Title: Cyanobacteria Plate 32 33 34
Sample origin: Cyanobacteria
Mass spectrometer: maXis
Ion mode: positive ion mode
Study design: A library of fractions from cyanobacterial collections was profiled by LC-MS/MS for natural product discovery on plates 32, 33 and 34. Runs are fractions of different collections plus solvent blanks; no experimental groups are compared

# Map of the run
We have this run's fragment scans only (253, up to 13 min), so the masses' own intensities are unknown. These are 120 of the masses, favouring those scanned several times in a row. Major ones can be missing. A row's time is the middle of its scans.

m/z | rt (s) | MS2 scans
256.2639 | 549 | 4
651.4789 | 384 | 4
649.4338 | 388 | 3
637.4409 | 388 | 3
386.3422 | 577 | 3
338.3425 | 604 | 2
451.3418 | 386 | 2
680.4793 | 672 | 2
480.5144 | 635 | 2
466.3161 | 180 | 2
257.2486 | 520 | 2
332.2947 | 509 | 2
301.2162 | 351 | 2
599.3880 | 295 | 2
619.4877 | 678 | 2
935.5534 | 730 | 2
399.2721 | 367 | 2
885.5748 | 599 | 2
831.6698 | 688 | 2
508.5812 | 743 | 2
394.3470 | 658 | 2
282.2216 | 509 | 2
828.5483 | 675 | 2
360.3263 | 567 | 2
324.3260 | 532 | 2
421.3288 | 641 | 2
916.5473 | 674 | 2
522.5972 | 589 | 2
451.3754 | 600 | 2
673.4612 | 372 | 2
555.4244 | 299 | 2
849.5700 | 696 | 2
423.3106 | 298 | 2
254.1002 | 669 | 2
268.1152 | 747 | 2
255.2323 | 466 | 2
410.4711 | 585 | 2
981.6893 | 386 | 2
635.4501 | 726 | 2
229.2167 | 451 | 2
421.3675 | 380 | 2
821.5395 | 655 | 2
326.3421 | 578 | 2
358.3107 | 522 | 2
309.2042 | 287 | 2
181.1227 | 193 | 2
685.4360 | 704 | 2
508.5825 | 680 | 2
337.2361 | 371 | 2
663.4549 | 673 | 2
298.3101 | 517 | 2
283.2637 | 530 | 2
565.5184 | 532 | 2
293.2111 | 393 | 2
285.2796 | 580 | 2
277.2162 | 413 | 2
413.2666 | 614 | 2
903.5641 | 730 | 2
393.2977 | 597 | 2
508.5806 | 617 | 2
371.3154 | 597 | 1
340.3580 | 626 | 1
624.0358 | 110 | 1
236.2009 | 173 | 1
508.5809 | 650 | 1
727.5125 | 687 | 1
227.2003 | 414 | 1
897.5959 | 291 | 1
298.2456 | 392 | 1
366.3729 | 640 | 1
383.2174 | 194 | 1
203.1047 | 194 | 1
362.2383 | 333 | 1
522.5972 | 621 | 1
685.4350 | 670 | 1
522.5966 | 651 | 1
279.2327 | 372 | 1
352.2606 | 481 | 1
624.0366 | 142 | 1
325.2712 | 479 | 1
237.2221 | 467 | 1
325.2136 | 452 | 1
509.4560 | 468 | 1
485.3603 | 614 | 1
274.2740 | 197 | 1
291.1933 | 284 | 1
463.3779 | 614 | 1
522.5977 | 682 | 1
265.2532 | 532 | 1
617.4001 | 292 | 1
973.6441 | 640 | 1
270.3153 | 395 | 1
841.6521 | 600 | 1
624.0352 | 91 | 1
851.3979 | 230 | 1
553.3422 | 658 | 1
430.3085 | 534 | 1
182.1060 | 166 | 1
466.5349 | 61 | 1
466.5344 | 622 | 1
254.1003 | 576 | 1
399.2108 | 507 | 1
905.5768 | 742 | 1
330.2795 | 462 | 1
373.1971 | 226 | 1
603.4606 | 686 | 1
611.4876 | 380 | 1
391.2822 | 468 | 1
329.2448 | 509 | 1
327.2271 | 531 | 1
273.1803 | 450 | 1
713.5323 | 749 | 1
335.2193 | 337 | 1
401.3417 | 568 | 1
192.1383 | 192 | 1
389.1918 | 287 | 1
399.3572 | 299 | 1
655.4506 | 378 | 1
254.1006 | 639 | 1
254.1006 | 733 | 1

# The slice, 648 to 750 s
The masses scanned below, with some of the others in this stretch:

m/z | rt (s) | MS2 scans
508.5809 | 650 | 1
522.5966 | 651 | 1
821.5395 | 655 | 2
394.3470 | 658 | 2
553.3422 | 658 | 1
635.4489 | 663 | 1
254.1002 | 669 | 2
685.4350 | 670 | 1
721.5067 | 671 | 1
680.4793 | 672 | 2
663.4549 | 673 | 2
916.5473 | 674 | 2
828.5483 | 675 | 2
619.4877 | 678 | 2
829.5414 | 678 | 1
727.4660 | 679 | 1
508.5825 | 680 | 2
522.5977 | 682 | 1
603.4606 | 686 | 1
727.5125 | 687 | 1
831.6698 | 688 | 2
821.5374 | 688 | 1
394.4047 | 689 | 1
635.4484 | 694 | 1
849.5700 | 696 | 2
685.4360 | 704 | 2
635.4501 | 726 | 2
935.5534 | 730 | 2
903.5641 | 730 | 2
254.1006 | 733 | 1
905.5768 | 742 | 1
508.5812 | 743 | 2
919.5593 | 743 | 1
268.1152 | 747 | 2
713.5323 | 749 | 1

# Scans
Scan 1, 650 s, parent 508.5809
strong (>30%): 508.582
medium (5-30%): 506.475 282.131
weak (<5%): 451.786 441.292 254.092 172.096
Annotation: Composition C35H74N+; not identified further. This scan alone may not settle the call.

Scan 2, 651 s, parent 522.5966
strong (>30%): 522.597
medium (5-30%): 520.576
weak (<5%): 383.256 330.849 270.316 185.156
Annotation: Composition C36H76N+; not identified further. This scan alone may not settle the call.

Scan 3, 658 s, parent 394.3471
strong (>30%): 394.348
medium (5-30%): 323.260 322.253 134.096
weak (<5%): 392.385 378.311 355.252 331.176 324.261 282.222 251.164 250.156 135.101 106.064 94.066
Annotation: [M+H]+ of C28H43N; best candidate, uncertain: DODPA, CC(C)(C)CC(C)(C)c1ccc(Nc2ccc(C(C)(C)CC(C)(C)C)cc2)cc1.
Peak assignments: 394.348 C28H44N+ (precursor); 323.260 C23H33N+•; 322.253 C23H32N+ (loss of C5H12); 282.222 C20H28N+ (loss of C8H16); 134.096 C9H12N+; 94.066 C6H8N+
Possible structures for C28H43N [M+H]+ (probability): DODPA, CC(C)(C)CC(C)(C)c1ccc(Nc2ccc(C(C)(C)CC(C)(C)C)cc2)cc1 (0.69); CCCCCC(C)(C)c1ccc(Nc2ccc(C(C)(C)CCCCC)cc2)cc1 (0.12); CCC(C)(C)C(C)(C)c1ccc(Nc2ccc(C(C)(C)C(C)(C)CC)cc2)cc1 (0.04); something else (0.15)

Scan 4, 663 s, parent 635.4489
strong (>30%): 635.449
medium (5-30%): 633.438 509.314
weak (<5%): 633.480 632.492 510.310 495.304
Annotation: Composition C35H64NaO8+; not identified further. This scan alone may not settle the call.

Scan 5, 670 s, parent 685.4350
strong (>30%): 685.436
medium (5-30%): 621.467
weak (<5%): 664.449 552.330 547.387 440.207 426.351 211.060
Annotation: Tentative composition C42H63NaO4P+. Another ion of the same compound would help confirm this.

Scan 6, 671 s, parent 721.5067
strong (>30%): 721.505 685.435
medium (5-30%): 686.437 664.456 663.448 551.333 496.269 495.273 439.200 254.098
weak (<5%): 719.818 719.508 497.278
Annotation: Tentative composition C44H70N2O4P+. Another ion of the same compound would help confirm this. Some main peaks are unassigned, so the spectrum may be mixed.

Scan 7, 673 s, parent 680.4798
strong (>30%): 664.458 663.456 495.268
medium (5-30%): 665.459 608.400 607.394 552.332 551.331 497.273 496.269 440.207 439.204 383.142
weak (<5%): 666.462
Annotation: [M+NH4]+ of C42H63O4P, probably Tris(2,4-di-tert-butylphenyl)phosphate, CC(C)(C)c1ccc(OP(=O)(Oc2ccc(C(C)(C)C)cc2C(C)(C)C)Oc2ccc(C(C)(C)C)cc2C(C)(C)C)c(C(C)(C)C)c1. Likely class: Organic phosphoric acids and derivatives.
Peak assignments: 663.456 C42H64O4P+ (loss of NH3); 607.394 C38H56O4P+ (loss of C4H11N); 551.331 C34H48O4P+ (loss of C8H19N); 495.268 C30H40O4P+ (loss of C12H27N); 439.204 C26H32O4P+; 383.142 C22H24O4P+
Possible structures for C42H63O4P [M+NH4]+ (probability): Tris(2,4-di-tert-butylphenyl)phosphate, CC(C)(C)c1ccc(OP(=O)(Oc2ccc(C(C)(C)C)cc2C(C)(C)C)Oc2ccc(C(C)(C)C)cc2C(C)(C)C)c(C(C)(C)C)c1 (0.79); something else (0.21)

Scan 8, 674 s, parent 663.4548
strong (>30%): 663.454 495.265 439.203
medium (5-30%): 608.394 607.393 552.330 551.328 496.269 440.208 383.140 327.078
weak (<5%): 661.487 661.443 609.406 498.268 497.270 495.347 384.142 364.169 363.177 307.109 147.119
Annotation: Comes out with scan 7, and the two masses fit one molecule, C42H63O4P, as [M+NH4]+ there and [M+H]+ here. C42H63O4P, seen as [M+H]+. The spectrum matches Tris(2,4-di-tert-butylphenyl)phosphate, CC(C)(C)c1ccc(OP(=O)(Oc2ccc(C(C)(C)C)cc2C(C)(C)C)Oc2ccc(C(C)(C)C)cc2C(C)(C)C)c(C(C)(C)C)c1 (MSI level 2).
Peak assignments: 663.454 C42H64O4P+ (precursor); 607.393 C38H56O4P+ (loss of C4H8); 551.328 C34H48O4P+ (loss of C8H16); 495.265 C30H40O4P+ (loss of C12H24); 439.203 C26H32O4P+; 383.140 C22H24O4P+

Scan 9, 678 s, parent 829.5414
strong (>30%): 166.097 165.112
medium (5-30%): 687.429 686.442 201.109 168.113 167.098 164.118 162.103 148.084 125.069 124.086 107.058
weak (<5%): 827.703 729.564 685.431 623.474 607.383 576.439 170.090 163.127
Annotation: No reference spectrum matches. Formula: undetermined. Small ions: 166.097 C8H12N3O+, 124.086 C6H10N3+.

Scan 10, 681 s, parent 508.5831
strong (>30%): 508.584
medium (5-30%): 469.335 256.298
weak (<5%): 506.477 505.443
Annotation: Tentative composition C35H74N+.

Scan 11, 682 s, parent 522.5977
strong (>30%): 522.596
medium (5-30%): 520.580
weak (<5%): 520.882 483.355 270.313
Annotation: Composition C36H76N+; not identified further.

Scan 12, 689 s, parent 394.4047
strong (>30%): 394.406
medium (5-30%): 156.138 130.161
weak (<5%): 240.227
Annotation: Composition C26H52NO+; not identified further. This scan alone may not settle the call.

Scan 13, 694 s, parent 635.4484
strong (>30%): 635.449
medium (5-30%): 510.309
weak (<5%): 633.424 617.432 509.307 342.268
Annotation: Composition C35H64NaO8+; not identified further. This scan alone may not settle the call.

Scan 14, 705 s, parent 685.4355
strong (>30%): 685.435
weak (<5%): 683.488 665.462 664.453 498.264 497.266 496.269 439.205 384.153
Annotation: Tentative composition C42H63NaO4P+. Another ion of the same compound would help confirm this.

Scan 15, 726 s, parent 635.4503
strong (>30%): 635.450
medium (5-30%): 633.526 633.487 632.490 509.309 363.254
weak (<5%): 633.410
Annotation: Composition C35H64NaO8+; not identified further. This scan alone may not settle the call.

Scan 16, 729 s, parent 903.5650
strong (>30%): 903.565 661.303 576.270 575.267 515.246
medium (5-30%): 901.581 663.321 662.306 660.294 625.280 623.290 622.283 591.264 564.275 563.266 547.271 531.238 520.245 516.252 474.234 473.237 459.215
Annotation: Tentative composition C55H75N4O7+. This scan alone may not settle the call.
Peak assignments: 903.565 C55H75N4O7+ (precursor); 663.321 C39H43N4O6+; 661.303 C39H41N4O6+; 660.294 C41H42NO7+; 625.280 C36H39N3O7+•; 623.290 C36H39N4O6+; 622.283 C38H40NO7+; 591.264 C37H37NO6+•; 575.267 C35H35N4O4+; 564.275 C36H38NO5+; 563.266 C34H35N4O4+; 473.237 C24H33N4O6+
Possible structures for C55H74N4O7 [M+H]+ (probability): C=Cc1c(C)c2cc3nc(c4c5nc(cc6[nH]c(cc1[nH]2)c(C)c6CC)C(C)=C5C(=O)OC4(O)C(=O)OC)C(CCC(=O)OCC=C(C)CCCC(C)CCCC(C)CCCC(C)C)C3C (0.13); C=Cc1c(C)c2cc3nc(c4c5nc(cc6[nH]c(cc1[nH]2)c(C)c6CC)C(C)=C5C1(O)OOC41C(=O)OC)C(CCC(=O)OCC=C(C)CCCC(C)CCCC(C)CCCC(C)C)C3C (0.05); something else (0.82)

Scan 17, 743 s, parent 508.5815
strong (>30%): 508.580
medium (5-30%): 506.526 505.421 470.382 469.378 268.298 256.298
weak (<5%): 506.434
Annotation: Tentative composition C35H74N+.

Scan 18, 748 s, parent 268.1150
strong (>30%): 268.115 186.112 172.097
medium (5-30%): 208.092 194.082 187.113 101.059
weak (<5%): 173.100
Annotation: Likely formula C11H19NO5 ([M+Na]+, ion C11H19NNaO5+). Likely class: Carboxylic acids and derivatives.
Peak assignments: 268.115 C11H19NNaO5+ (precursor); 194.082 C10H12NO3+; 186.112 C9H16NO3+ (loss of C2H3NaO2); 172.097 C8H14NO3+ (loss of C3H5NaO2); 101.059 C5H9O2+ (loss of C6H10NNaO3)
Possible structures for C11H19NO5 [M+Na]+ (probability): CCC(=O)OCCN(CCOC(C)=O)C(C)=O (in silico) (0.11); 2-[formyl(2-propanoyloxyethyl)amino]ethyl propanoate, CCC(=O)OCCN(C=O)CCOC(=O)CC (0.09); something else (0.80)

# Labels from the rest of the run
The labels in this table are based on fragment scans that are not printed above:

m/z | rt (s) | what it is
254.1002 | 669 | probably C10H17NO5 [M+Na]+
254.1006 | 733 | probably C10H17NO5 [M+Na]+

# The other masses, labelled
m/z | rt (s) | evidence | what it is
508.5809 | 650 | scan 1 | probably C35H74N+
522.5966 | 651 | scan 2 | probably C36H76N+
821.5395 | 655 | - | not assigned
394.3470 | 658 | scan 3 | tentatively DODPA, C28H43N [M+H]+, usually a lab contaminant
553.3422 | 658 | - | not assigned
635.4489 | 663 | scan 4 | probably C35H64NaO8+
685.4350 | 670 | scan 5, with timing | probably [M+Na]+ of the molecule that gives 663.4549 (putatively Tris(2,4-di-tert-butylphenyl)phosphate), usually a lab contaminant
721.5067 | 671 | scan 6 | tentatively C44H70N2O4P+ (the spectrum may be mixed)
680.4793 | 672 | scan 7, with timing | probably [M+NH4]+ of the molecule that gives 663.4549 (putatively Tris(2,4-di-tert-butylphenyl)phosphate), usually a lab contaminant
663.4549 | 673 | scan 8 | putatively Tris(2,4-di-tert-butylphenyl)phosphate, C42H63O4P [M+H]+, usually a lab contaminant
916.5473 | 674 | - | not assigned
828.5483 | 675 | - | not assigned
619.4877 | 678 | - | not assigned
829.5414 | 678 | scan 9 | not assigned
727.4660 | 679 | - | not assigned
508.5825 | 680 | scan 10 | tentatively C35H74N+
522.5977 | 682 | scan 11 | probably C36H76N+
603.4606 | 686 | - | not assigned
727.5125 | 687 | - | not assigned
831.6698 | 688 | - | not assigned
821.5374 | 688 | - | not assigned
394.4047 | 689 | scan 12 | probably C26H52NO+
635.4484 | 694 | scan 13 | probably C35H64NaO8+
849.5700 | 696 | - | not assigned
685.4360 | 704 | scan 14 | tentatively C42H63NaO4P+
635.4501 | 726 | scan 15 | probably C35H64NaO8+
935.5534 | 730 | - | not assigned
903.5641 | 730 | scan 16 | tentatively C55H75N4O7+
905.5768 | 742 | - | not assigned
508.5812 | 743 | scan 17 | tentatively C35H74N+
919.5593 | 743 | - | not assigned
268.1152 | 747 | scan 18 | probably C11H19NO5 [M+Na]+
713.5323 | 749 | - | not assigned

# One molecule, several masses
- At 673 s, 3 masses probably come from one molecule, putatively Tris(2,4-di-tert-butylphenyl)phosphate (C42H63O4P), usually a lab contaminant: 663.4549 [M+H]+, 685.4350 [M+Na]+ and 680.4793 [M+NH4]+.